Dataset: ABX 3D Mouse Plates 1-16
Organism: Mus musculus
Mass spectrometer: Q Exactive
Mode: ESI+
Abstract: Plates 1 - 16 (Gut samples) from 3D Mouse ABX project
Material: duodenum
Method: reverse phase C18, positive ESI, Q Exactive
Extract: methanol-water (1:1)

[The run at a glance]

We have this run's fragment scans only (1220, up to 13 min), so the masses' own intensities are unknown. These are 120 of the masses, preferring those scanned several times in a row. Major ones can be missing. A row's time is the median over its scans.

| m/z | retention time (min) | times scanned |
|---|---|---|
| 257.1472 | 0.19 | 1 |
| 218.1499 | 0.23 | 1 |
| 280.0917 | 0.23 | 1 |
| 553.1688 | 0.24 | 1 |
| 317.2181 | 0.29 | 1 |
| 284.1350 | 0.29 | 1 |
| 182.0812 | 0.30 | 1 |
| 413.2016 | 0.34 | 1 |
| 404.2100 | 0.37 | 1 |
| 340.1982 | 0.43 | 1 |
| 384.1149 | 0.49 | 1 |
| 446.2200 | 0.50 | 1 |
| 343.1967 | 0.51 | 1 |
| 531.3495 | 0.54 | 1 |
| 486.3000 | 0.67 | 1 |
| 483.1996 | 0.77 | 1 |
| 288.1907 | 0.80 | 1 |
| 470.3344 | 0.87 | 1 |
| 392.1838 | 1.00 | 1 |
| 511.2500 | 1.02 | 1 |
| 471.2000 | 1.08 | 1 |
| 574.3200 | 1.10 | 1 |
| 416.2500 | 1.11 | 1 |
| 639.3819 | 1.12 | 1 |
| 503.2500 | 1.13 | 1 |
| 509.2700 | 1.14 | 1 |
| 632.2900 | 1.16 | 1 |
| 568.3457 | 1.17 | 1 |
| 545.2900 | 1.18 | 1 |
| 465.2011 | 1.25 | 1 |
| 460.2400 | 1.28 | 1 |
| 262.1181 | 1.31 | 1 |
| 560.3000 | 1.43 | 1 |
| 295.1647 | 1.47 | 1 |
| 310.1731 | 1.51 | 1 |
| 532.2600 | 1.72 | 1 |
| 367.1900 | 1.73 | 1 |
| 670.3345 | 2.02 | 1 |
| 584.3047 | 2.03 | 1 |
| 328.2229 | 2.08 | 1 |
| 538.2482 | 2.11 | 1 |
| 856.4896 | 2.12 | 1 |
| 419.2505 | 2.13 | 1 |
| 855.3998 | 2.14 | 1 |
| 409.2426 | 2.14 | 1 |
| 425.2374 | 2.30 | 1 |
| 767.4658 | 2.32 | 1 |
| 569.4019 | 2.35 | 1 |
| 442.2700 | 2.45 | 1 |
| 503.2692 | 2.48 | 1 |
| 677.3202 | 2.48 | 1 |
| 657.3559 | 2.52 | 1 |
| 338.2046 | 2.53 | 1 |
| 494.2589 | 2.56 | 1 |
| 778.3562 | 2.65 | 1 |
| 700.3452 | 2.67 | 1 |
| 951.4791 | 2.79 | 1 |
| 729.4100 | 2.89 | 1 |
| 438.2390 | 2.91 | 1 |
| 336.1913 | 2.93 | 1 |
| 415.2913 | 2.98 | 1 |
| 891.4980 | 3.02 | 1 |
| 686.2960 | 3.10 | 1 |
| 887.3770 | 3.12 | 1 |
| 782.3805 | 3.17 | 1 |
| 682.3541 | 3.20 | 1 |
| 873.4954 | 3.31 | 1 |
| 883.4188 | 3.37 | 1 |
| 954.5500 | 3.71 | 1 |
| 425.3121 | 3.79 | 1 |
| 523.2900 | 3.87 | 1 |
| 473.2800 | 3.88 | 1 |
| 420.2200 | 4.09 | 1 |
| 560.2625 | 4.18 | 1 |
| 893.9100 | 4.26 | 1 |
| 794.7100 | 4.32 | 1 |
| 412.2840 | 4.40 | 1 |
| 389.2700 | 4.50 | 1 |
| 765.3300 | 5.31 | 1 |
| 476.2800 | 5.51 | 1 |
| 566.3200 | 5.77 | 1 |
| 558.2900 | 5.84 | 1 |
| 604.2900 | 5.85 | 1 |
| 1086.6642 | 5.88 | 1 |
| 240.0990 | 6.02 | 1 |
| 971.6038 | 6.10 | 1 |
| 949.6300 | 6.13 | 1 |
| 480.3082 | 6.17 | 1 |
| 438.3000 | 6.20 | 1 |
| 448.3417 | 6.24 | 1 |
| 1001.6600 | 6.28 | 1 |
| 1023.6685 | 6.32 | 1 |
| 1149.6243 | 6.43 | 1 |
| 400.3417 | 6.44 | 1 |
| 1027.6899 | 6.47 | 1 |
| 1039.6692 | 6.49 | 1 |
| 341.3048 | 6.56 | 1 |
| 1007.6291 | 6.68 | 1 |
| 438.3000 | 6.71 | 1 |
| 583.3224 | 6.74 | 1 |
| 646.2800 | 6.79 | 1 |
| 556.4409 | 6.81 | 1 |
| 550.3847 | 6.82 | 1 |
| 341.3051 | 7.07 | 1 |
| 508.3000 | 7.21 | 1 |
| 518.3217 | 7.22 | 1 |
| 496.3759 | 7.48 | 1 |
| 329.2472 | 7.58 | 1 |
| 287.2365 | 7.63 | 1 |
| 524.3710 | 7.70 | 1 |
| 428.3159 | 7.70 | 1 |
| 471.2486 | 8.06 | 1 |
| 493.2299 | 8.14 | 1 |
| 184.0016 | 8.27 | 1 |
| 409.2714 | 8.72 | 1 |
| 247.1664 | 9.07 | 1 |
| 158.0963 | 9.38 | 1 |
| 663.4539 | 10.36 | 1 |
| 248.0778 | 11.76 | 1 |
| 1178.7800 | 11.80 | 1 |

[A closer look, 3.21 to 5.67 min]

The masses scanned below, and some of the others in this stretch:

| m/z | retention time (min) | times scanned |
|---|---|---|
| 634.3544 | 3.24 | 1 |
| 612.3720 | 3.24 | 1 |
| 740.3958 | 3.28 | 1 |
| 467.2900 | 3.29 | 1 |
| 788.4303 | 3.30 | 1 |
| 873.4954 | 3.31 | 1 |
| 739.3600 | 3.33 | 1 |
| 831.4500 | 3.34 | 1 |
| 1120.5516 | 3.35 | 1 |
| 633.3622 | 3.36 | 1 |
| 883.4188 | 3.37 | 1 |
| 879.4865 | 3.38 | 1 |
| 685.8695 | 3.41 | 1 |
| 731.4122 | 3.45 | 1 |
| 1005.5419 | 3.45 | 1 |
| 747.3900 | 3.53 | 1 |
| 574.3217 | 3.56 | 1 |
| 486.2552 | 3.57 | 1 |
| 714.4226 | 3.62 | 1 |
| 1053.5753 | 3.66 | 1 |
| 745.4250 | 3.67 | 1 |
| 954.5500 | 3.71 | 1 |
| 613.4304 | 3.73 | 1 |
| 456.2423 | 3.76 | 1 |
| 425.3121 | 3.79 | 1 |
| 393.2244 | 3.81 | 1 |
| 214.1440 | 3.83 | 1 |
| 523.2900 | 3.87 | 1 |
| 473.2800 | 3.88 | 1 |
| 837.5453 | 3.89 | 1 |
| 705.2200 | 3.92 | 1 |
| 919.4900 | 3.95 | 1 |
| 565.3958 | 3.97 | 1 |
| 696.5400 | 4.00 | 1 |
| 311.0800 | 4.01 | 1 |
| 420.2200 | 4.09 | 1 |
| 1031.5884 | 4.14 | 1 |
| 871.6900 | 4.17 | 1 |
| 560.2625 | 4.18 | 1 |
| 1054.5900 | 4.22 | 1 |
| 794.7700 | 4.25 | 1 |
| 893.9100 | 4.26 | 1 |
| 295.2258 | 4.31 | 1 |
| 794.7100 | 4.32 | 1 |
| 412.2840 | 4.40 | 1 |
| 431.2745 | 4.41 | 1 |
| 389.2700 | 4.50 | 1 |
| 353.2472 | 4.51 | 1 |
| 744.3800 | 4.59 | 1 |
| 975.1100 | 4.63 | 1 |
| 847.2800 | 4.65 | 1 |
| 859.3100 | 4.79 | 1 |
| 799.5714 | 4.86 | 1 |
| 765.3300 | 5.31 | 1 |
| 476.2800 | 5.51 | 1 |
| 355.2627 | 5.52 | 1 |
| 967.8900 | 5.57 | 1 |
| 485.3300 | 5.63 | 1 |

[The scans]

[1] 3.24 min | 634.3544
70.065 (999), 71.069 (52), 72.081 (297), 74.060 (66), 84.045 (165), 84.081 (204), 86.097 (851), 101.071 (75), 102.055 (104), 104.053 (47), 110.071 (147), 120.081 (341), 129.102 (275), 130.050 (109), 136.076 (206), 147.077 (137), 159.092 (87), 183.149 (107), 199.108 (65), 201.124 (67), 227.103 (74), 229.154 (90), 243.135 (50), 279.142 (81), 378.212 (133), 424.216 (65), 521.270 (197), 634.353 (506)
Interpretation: C28H49N7NaO8+; most likely C28H49N7O8 as [M+Na]+. No structure assigned. This ion alone may not settle the call. (p = 0.91).
Annotated peaks: 634.353 = C28H49N7NaO8+ (precursor) | 229.154 = C11H21N2O3+ | 227.103 = C10H15N2O4+ | 201.124 = C9H17N2O3+ | 199.108 = C9H15N2O3+ | 183.149 = C10H19N2O+ | 159.092 = C10H11N2+ | 147.077 = C5H11N2O3+ | 136.076 = C8H10NO+ | 130.050 = C5H8NO3+ | 120.081 = C8H10N+ | 110.071 = C5H8N3+ | 102.055 = C4H8NO2+ | 101.071 = C4H9N2O+ | 86.097 = C5H12N+ | 84.081 = C5H10N+ | 84.045 = C4H6NO+ | 74.060 = C3H8NO+ | 72.081 = C4H10N+ | 70.065 = C4H8N+

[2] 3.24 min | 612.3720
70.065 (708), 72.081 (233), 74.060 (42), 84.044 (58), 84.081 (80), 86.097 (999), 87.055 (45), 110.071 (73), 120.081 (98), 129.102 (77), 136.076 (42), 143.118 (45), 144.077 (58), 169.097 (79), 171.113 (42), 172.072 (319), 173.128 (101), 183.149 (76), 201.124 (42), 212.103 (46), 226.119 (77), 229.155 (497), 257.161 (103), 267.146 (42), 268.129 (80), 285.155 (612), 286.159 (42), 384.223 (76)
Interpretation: Appears at about the same time as scan 1, and the two masses fit one molecule, C28H49N7O8, as [M+Na]+ there and [M+H]+ here. That would make the ion C28H50N7O8+.
Annotated peaks: 384.223 = C17H30N5O5+ | 268.129 = C12H18N3O4+ | 267.146 = C12H19N4O3+ | 257.161 = C11H21N4O3+ | 229.155 = C11H21N2O3+ | 226.119 = C10H16N3O3+ | 212.103 = C9H14N3O3+ | 201.124 = C9H17N2O3+ | 183.149 = C10H19N2O+ | 173.128 = C8H17N2O2+ | 172.072 = C6H10N3O3+ | 171.113 = C8H15N2O2+ | 169.097 = C8H13N2O2+ | 144.077 = C5H10N3O2+ | 143.118 = C7H15N2O+ | 136.076 = C8H10NO+ | 120.081 = C8H10N+ | 110.071 = C5H8N3+ | 87.055 = C3H7N2O+ | 86.097 = C5H12N+ | 84.081 = C5H10N+ | 84.044 = C4H6NO+ | 74.060 = C3H8NO+ | 72.081 = C4H10N+ | 70.065 = C4H8N+

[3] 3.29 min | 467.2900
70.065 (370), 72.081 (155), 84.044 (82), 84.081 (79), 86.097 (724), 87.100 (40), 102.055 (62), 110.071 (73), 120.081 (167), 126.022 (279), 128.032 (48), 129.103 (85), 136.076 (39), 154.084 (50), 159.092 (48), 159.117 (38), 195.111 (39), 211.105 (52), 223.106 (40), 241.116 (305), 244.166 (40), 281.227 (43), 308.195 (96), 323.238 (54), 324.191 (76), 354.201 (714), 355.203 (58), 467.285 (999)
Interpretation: Small ions: 159.117 C12H15+, 159.092 C10H11N2+, 136.076 C8H10NO+, 120.081 C8H10N+, 110.071 C5H8N3+, 102.055 C4H8NO2+, 86.097 C5H12N+, 84.081 C5H10N+, 84.044 C4H6NO+, 72.081 C4H10N+, 70.065 C4H8N+. Possible markers: 120.081 (phenylalanine immonium), 86.097 (leucine or isoleucine immonium), 70.065 (proline immonium). Formula: undetermined. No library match.

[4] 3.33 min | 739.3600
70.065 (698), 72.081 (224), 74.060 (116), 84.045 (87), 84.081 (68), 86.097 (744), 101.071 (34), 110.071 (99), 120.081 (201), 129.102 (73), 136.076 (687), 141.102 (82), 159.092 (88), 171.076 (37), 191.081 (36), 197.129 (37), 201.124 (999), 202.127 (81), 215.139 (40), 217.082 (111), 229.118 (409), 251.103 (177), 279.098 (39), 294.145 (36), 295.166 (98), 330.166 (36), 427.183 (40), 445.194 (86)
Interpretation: Small ions: 159.092 C10H11N2+, 141.102 C7H13N2O+, 136.076 C8H10NO+, 120.081 C8H10N+, 110.071 C5H8N3+, 86.097 C5H12N+, 84.081 C5H10N+, 84.045 C4H6NO+, 74.060 C3H8NO+, 72.081 C4H10N+, 70.065 C4H8N+. Possible markers: 136.076 (tyrosine immonium), 120.081 (phenylalanine immonium), 86.097 (leucine or isoleucine immonium). Tentative formulas, best first: C31H55N4O16+ 0.29. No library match.

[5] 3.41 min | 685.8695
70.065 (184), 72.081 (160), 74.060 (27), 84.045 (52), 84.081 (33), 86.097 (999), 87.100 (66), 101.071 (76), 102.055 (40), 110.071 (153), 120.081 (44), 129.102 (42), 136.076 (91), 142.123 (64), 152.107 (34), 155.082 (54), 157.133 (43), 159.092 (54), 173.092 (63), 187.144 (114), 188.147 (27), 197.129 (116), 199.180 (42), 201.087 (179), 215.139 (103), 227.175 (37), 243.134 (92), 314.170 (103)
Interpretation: Small ions: 173.092 C7H13N2O3+, 159.092 C10H11N2+, 155.082 C7H11N2O2+, 142.123 C8H16NO+, 136.076 C8H10NO+, 110.071 C5H8N3+, 101.071 C4H9N2O+, 86.097 C5H12N+, 84.045 C4H6NO+, 72.081 C4H10N+, 70.065 C4H8N+. Possible markers: 110.071 (histidine immonium), 86.097 (leucine or isoleucine immonium), 70.065 (proline immonium). Formula: undetermined. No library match.

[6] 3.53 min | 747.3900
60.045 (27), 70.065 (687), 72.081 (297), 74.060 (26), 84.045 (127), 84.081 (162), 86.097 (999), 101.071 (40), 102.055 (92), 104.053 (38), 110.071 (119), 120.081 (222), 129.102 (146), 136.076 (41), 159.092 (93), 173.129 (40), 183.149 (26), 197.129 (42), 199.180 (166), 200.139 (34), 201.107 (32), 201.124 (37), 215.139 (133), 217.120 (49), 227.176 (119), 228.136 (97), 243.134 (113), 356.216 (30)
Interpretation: Small ions: 159.092 C10H11N2+, 120.081 C8H10N+, 110.071 C5H8N3+, 102.055 C4H8NO2+, 86.097 C5H12N+, 84.081 C5H10N+, 84.045 C4H6NO+, 72.081 C4H10N+, 70.065 C4H8N+. Possible markers: 120.081 (phenylalanine immonium), 86.097 (leucine or isoleucine immonium), 84.081 (lysine or pipecolate immonium). Formula: undetermined. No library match.

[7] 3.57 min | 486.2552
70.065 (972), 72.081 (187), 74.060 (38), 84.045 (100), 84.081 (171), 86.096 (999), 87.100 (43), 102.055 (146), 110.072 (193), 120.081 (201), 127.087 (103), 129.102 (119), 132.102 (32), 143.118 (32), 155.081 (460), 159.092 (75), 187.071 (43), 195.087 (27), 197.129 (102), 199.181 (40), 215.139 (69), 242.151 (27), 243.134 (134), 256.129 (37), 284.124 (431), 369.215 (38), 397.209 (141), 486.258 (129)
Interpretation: C21H36N5O8+; most likely C21H35N5O8 as [M+H]+. No structure assigned. (p = 0.98).
Annotated peaks: 486.258 = C21H36N5O8+ (precursor) | 397.209 = C18H29N4O6+ | 284.124 = C12H18N3O5+ | 243.134 = C11H19N2O4+ | 215.139 = C10H19N2O3+ | 199.181 = C11H23N2O+ | 197.129 = C10H17N2O2+ | 187.071 = C7H11N2O4+ | 159.092 = C10H11N2+ | 155.081 = C7H11N2O2+ | 127.087 = C6H11N2O+ | 120.081 = C8H10N+ | 110.072 = C5H8N3+ | 102.055 = C4H8NO2+ | 86.096 = C5H12N+ | 84.081 = C5H10N+ | 84.045 = C4H6NO+ | 72.081 = C4H10N+ | 70.065 = C4H8N+
Candidates for C21H35N5O8 [M+H]+, with the chance of each: CCC(C)C(NC(=O)C(CCC(=O)O)NC(=O)CNC(=O)C1CCCN1)C(=O)NC(C)C(=O)O (in silico), p=7% | CC(C)CC(NC(=O)C(CCC(=O)O)NC(=O)CNC(=O)C1CCCN1)C(=O)NC(C)C(=O)O (in silico), p=3% | other, p=90%

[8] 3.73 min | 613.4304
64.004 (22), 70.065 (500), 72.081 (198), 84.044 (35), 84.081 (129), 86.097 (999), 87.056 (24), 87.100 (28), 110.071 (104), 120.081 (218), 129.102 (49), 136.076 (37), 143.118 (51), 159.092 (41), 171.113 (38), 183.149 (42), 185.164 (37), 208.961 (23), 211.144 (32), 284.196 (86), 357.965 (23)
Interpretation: Small ions: 143.118 C7H15N2O+, 120.081 C8H10N+, 110.071 C5H8N3+, 86.097 C5H12N+, 84.081 C5H10N+, 72.081 C4H10N+, 70.065 C4H8N+. Possible markers: 120.081 (phenylalanine immonium), 86.097 (leucine or isoleucine immonium), 70.065 (proline immonium). Formula: undetermined. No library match.

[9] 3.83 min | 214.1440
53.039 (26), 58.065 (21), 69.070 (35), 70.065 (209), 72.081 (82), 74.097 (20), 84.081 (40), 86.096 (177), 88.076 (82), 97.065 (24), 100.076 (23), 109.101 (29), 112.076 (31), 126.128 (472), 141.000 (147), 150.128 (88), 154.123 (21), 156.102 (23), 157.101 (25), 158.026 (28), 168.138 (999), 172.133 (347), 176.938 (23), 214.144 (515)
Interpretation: C11H20NO3+; most likely C11H19NO3 as [M+H]+. No structure assigned. (p = 0.96).
Annotated peaks: 214.144 = C11H20NO3+ (precursor) | 172.133 = C9H18NO2+ | 168.138 = C10H18NO+ | 150.128 = C10H16N+ | 126.128 = C8H16N+ | 88.076 = C4H10NO+ | 86.096 = C5H12N+ | 72.081 = C4H10N+ | 70.065 = C4H8N+
Candidates for C11H19NO3 [M+H]+, with the chance of each: 4-methyl-2-[[(Z)-4-oxopent-2-en-2-yl]amino]pentanoic acid, CC(=O)C=C(C)NC(CC(C)C)C(=O)O, p=30% | CCC(C)C(NC(C)=CC(C)=O)C(=O)O (in silico), p=3% | other, p=67%

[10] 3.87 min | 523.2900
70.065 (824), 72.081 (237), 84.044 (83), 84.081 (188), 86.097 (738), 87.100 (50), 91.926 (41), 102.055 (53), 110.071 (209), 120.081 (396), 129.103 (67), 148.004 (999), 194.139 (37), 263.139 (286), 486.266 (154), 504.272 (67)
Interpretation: Small ions: 120.081 C8H10N+, 110.071 C5H8N3+, 102.055 C4H8NO2+, 86.097 C5H12N+, 84.081 C5H10N+, 84.044 C4H6NO+, 72.081 C4H10N+, 70.065 C4H8N+. Possible markers: 120.081 (phenylalanine immonium), 110.071 (histidine immonium), 86.097 (leucine or isoleucine immonium). Formula: undetermined. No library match.

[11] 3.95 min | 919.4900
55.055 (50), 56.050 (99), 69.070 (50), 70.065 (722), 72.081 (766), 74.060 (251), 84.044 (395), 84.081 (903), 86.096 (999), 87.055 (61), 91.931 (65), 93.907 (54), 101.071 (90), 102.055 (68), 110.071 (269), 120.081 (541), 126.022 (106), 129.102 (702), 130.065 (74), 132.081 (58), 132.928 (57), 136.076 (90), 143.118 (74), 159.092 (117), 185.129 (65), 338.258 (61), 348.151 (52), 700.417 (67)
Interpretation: Small ions: 159.092 C10H11N2+, 143.118 C7H15N2O+, 136.076 C8H10NO+, 132.081 C9H10N+, 130.065 C9H8N+, 120.081 C8H10N+, 110.071 C5H8N3+, 102.055 C4H8NO2+, 101.071 C4H9N2O+, 87.055 C3H7N2O+, 86.096 C5H12N+, 84.081 C5H10N+, 84.044 C4H6NO+, 74.060 C3H8NO+, 72.081 C4H10N+, 70.065 C4H8N+, 69.070 C5H9+, 56.050 C3H6N+, 55.055 C4H7+. Possible markers: 120.081 (phenylalanine immonium), 110.071 (histidine immonium), 86.096 (leucine or isoleucine immonium). Formula: undetermined. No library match.

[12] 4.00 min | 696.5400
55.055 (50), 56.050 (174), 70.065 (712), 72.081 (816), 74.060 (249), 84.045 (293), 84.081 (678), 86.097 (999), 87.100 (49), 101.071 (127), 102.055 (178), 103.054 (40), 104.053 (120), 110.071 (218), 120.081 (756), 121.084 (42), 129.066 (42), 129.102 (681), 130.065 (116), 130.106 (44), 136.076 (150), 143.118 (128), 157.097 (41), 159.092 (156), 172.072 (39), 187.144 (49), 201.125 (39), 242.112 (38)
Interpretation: Small ions: 159.092 C10H11N2+, 143.118 C7H15N2O+, 136.076 C8H10NO+, 130.065 C9H8N+, 120.081 C8H10N+, 110.071 C5H8N3+, 102.055 C4H8NO2+, 101.071 C4H9N2O+, 86.097 C5H12N+, 84.081 C5H10N+, 84.045 C4H6NO+, 74.060 C3H8NO+, 72.081 C4H10N+, 70.065 C4H8N+, 56.050 C3H6N+, 55.055 C4H7+. Possible markers: 159.092 (tryptophan immonium), 120.081 (phenylalanine immonium), 110.071 (histidine immonium). Formula: undetermined. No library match.

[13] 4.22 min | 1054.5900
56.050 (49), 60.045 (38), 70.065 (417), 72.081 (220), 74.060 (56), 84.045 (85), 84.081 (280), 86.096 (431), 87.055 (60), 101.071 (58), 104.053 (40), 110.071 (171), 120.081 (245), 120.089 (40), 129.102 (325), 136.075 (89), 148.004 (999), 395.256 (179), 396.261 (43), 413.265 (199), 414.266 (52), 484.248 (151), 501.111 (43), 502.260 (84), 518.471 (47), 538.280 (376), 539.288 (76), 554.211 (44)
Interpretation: Small ions: 120.081 C8H10N+, 110.071 C5H8N3+, 101.071 C4H9N2O+, 87.055 C3H7N2O+, 86.096 C5H12N+, 84.081 C5H10N+, 84.045 C4H6NO+, 74.060 C3H8NO+, 72.081 C4H10N+, 70.065 C4H8N+. Possible markers: 120.081 (phenylalanine immonium), 110.071 (histidine immonium), 86.096 (leucine or isoleucine immonium). Formula: undetermined. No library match.

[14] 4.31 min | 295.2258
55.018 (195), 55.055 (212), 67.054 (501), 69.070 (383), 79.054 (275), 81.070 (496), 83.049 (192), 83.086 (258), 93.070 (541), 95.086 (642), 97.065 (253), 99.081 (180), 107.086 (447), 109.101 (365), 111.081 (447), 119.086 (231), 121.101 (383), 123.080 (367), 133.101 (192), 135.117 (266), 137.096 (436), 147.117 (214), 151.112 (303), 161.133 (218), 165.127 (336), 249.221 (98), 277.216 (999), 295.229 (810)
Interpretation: [M+H]+ of C18H30O3. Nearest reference: FA 18:3;O; the fit is partial.
Annotated peaks: 295.229 = C18H31O3+ (precursor) | 277.216 = C18H29O2+ | 165.127 = C11H17O+ | 161.133 = C12H17+ | 151.112 = C10H15O+ | 147.117 = C11H15+ | 137.096 = C9H13O+ | 135.117 = C10H15+ | 133.101 = C10H13+ | 123.080 = C8H11O+ | 121.101 = C9H13+ | 119.086 = C9H11+ | 109.101 = C8H13+ | 107.086 = C8H11+ | 99.081 = C6H11O+ | 97.065 = C6H9O+ | 95.086 = C7H11+ | 93.070 = C7H9+ | 83.086 = C6H11+ | 83.049 = C5H7O+ | 81.070 = C6H9+ | 79.054 = C6H7+ | 69.070 = C5H9+ | 67.054 = C5H7+ | 55.055 = C4H7+

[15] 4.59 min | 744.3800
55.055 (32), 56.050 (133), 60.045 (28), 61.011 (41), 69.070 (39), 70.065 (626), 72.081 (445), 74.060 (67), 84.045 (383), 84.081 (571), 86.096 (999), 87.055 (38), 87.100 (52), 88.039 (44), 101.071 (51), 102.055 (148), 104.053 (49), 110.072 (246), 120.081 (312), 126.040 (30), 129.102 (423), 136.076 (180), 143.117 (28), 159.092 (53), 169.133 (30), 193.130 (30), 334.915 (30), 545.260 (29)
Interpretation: Small ions: 159.092 C10H11N2+, 136.076 C8H10NO+, 120.081 C8H10N+, 102.055 C4H8NO2+, 101.071 C4H9N2O+, 86.096 C5H12N+, 84.081 C5H10N+, 84.045 C4H6NO+, 74.060 C3H8NO+, 72.081 C4H10N+, 70.065 C4H8N+, 56.050 C3H6N+. Possible markers: 136.076 (tyrosine immonium), 120.081 (phenylalanine immonium), 86.096 (leucine or isoleucine immonium). Formula: undetermined. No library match.

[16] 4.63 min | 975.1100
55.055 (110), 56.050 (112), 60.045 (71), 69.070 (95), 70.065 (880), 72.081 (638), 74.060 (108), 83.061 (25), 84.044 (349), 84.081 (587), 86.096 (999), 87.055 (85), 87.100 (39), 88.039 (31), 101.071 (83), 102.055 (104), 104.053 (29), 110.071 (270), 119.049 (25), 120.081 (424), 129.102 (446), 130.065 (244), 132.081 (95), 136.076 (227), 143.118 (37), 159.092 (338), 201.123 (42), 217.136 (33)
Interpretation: Small ions: 159.092 C10H11N2+, 136.076 C8H10NO+, 132.081 C9H10N+, 130.065 C9H8N+, 120.081 C8H10N+, 110.071 C5H8N3+, 102.055 C4H8NO2+, 101.071 C4H9N2O+, 87.055 C3H7N2O+, 86.096 C5H12N+, 84.081 C5H10N+, 84.044 C4H6NO+, 74.060 C3H8NO+, 72.081 C4H10N+, 70.065 C4H8N+, 69.070 C5H9+, 60.045 C2H6NO+, 56.050 C3H6N+, 55.055 C4H7+. Possible markers: 159.092 (tryptophan immonium), 136.076 (tyrosine immonium), 130.065 (indole methylene). Formula: undetermined. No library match.

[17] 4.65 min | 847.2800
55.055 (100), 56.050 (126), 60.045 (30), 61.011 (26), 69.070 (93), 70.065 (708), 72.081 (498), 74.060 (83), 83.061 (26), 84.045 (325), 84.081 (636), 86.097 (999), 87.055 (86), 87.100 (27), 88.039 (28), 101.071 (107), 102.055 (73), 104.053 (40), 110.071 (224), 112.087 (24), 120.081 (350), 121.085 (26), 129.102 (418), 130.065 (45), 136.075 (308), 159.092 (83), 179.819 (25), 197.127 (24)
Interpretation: Small ions: 159.092 C10H11N2+, 136.075 C8H10NO+, 120.081 C8H10N+, 110.071 C5H8N3+, 102.055 C4H8NO2+, 101.071 C4H9N2O+, 87.055 C3H7N2O+, 86.097 C5H12N+, 84.081 C5H10N+, 84.045 C4H6NO+, 74.060 C3H8NO+, 72.081 C4H10N+, 70.065 C4H8N+, 69.070 C5H9+, 56.050 C3H6N+, 55.055 C4H7+. Possible markers: 136.075 (tyrosine immonium), 120.081 (phenylalanine immonium), 110.071 (histidine immonium). Formula: undetermined. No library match.

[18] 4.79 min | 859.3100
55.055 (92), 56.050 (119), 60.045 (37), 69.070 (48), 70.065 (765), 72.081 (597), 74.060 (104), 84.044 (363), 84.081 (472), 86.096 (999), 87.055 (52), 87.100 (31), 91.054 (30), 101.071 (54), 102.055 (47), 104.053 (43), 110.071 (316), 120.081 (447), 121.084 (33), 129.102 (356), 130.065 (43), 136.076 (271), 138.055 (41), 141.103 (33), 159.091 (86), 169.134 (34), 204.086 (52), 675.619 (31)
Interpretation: Small ions: 136.076 C8H10NO+, 120.081 C8H10N+, 110.071 C5H8N3+, 101.071 C4H9N2O+, 87.055 C3H7N2O+, 86.096 C5H12N+, 84.081 C5H10N+, 84.044 C4H6NO+, 74.060 C3H8NO+, 72.081 C4H10N+, 70.065 C4H8N+, 56.050 C3H6N+, 55.055 C4H7+. Possible markers: 136.076 (tyrosine immonium), 120.081 (phenylalanine immonium), 110.071 (histidine immonium). Formula: undetermined. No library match.

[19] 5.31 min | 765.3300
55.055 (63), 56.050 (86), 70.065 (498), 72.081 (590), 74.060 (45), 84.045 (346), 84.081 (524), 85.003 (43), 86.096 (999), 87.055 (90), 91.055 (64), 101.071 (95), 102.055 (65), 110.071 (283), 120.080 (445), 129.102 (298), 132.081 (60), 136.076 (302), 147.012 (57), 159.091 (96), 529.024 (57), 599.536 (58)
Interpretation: Small ions: 136.076 C8H10NO+, 132.081 C9H10N+, 120.080 C8H10N+, 110.071 C5H8N3+, 102.055 C4H8NO2+, 101.071 C4H9N2O+, 91.055 C7H7+, 87.055 C3H7N2O+, 86.096 C5H12N+, 84.081 C5H10N+, 84.045 C4H6NO+, 72.081 C4H10N+, 70.065 C4H8N+, 56.050 C3H6N+, 55.055 C4H7+. Possible markers: 136.076 (tyrosine immonium), 120.080 (phenylalanine immonium), 110.071 (histidine immonium). Formula: undetermined. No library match.

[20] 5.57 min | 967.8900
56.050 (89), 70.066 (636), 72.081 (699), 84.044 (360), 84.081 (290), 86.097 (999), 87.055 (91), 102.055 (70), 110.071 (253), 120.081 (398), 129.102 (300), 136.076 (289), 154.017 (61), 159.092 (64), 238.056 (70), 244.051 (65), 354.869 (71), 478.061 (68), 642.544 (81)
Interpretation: Small ions: 136.076 C8H10NO+, 120.081 C8H10N+, 110.071 C5H8N3+, 102.055 C4H8NO2+, 87.055 C3H7N2O+, 86.097 C5H12N+, 84.081 C5H10N+, 84.044 C4H6NO+, 72.081 C4H10N+, 70.066 C4H8N+, 56.050 C3H6N+. Possible markers: 136.076 (tyrosine immonium), 120.081 (phenylalanine immonium), 110.071 (histidine immonium). Formula: undetermined. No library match.

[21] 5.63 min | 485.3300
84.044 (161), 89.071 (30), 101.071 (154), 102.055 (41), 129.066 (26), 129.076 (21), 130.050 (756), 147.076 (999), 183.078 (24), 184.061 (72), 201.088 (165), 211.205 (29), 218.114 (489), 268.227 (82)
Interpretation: C24H45N4O6+; most likely C24H44N4O6 as [M+H]+. No structure assigned. (p = 0.96).
Annotated peaks: 268.227 = C16H30NO2+ | 218.114 = C8H16N3O4+ | 201.088 = C8H13N2O4+ | 184.061 = C8H10NO4+ | 147.076 = C5H11N2O3+ | 130.050 = C5H8NO3+ | 102.055 = C4H8NO2+ | 101.071 = C4H9N2O+ | 84.044 = C4H6NO+
Candidates for C24H44N4O6 [M+H]+, with the chance of each: CCCCCCCCCCCCCC(=O)NCC(=O)NC(C)C(=O)NC(CCC(N)=O)C(=O)O, p=49% | other, p=51%

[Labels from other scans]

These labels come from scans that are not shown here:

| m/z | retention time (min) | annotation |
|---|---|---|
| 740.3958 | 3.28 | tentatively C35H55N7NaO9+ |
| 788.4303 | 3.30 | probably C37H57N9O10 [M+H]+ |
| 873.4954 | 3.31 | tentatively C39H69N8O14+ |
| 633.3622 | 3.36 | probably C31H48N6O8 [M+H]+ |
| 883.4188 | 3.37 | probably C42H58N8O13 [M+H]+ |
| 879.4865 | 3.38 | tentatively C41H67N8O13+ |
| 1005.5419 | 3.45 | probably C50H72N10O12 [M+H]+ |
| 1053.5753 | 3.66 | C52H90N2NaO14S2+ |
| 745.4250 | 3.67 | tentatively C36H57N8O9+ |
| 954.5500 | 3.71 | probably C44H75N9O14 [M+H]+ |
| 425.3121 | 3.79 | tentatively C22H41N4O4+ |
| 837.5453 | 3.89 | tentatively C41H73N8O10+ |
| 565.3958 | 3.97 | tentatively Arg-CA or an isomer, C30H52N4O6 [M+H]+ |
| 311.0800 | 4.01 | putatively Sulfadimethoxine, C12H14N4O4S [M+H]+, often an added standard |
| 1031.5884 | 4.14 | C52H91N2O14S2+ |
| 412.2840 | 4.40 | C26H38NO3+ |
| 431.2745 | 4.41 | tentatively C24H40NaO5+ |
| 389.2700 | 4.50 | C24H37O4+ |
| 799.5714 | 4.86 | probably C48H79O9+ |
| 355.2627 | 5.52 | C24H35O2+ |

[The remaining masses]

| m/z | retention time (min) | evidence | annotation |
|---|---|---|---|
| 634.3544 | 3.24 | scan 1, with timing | probably [M+Na]+ of the molecule that gives 612.3720 (C28H49N7O8) |
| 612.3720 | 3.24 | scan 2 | probably C28H49N7O8 [M+H]+ |
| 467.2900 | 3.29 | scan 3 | unlabelled |
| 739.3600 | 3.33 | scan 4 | unlabelled |
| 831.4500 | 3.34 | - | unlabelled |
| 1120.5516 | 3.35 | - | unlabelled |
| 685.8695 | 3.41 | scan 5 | unlabelled |
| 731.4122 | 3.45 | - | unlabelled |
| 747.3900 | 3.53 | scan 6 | unlabelled |
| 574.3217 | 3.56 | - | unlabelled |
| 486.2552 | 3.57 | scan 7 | probably C21H35N5O8 [M+H]+ |
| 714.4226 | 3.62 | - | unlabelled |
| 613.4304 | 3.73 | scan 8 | unlabelled |
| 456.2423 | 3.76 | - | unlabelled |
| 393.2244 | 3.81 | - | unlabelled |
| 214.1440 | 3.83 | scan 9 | probably C11H19NO3 [M+H]+ |
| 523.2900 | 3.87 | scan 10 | unlabelled |
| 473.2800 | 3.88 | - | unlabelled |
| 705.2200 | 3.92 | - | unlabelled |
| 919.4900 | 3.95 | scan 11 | unlabelled |
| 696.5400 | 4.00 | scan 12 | unlabelled |
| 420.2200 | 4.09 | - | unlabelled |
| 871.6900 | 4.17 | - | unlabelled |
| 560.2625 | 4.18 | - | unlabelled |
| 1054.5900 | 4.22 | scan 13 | unlabelled |
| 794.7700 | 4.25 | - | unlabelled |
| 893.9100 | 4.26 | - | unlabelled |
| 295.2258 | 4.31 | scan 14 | tentatively FA 18:3;O or an isomer, C18H30O3 [M+H]+ |
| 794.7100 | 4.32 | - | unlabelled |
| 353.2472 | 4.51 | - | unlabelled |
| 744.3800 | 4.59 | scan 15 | unlabelled |
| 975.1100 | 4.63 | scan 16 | unlabelled |
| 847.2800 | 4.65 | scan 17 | unlabelled |
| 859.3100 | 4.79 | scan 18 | unlabelled |
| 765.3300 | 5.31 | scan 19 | unlabelled |
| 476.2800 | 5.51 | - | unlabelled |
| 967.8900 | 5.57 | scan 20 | unlabelled |
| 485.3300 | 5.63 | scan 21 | probably C24H44N4O6 [M+H]+ |

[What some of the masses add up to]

- At 3.24 min, 2 masses probably come from one molecule, C28H49N7O8: 612.3720 [M+H]+ and 634.3544 [M+Na]+.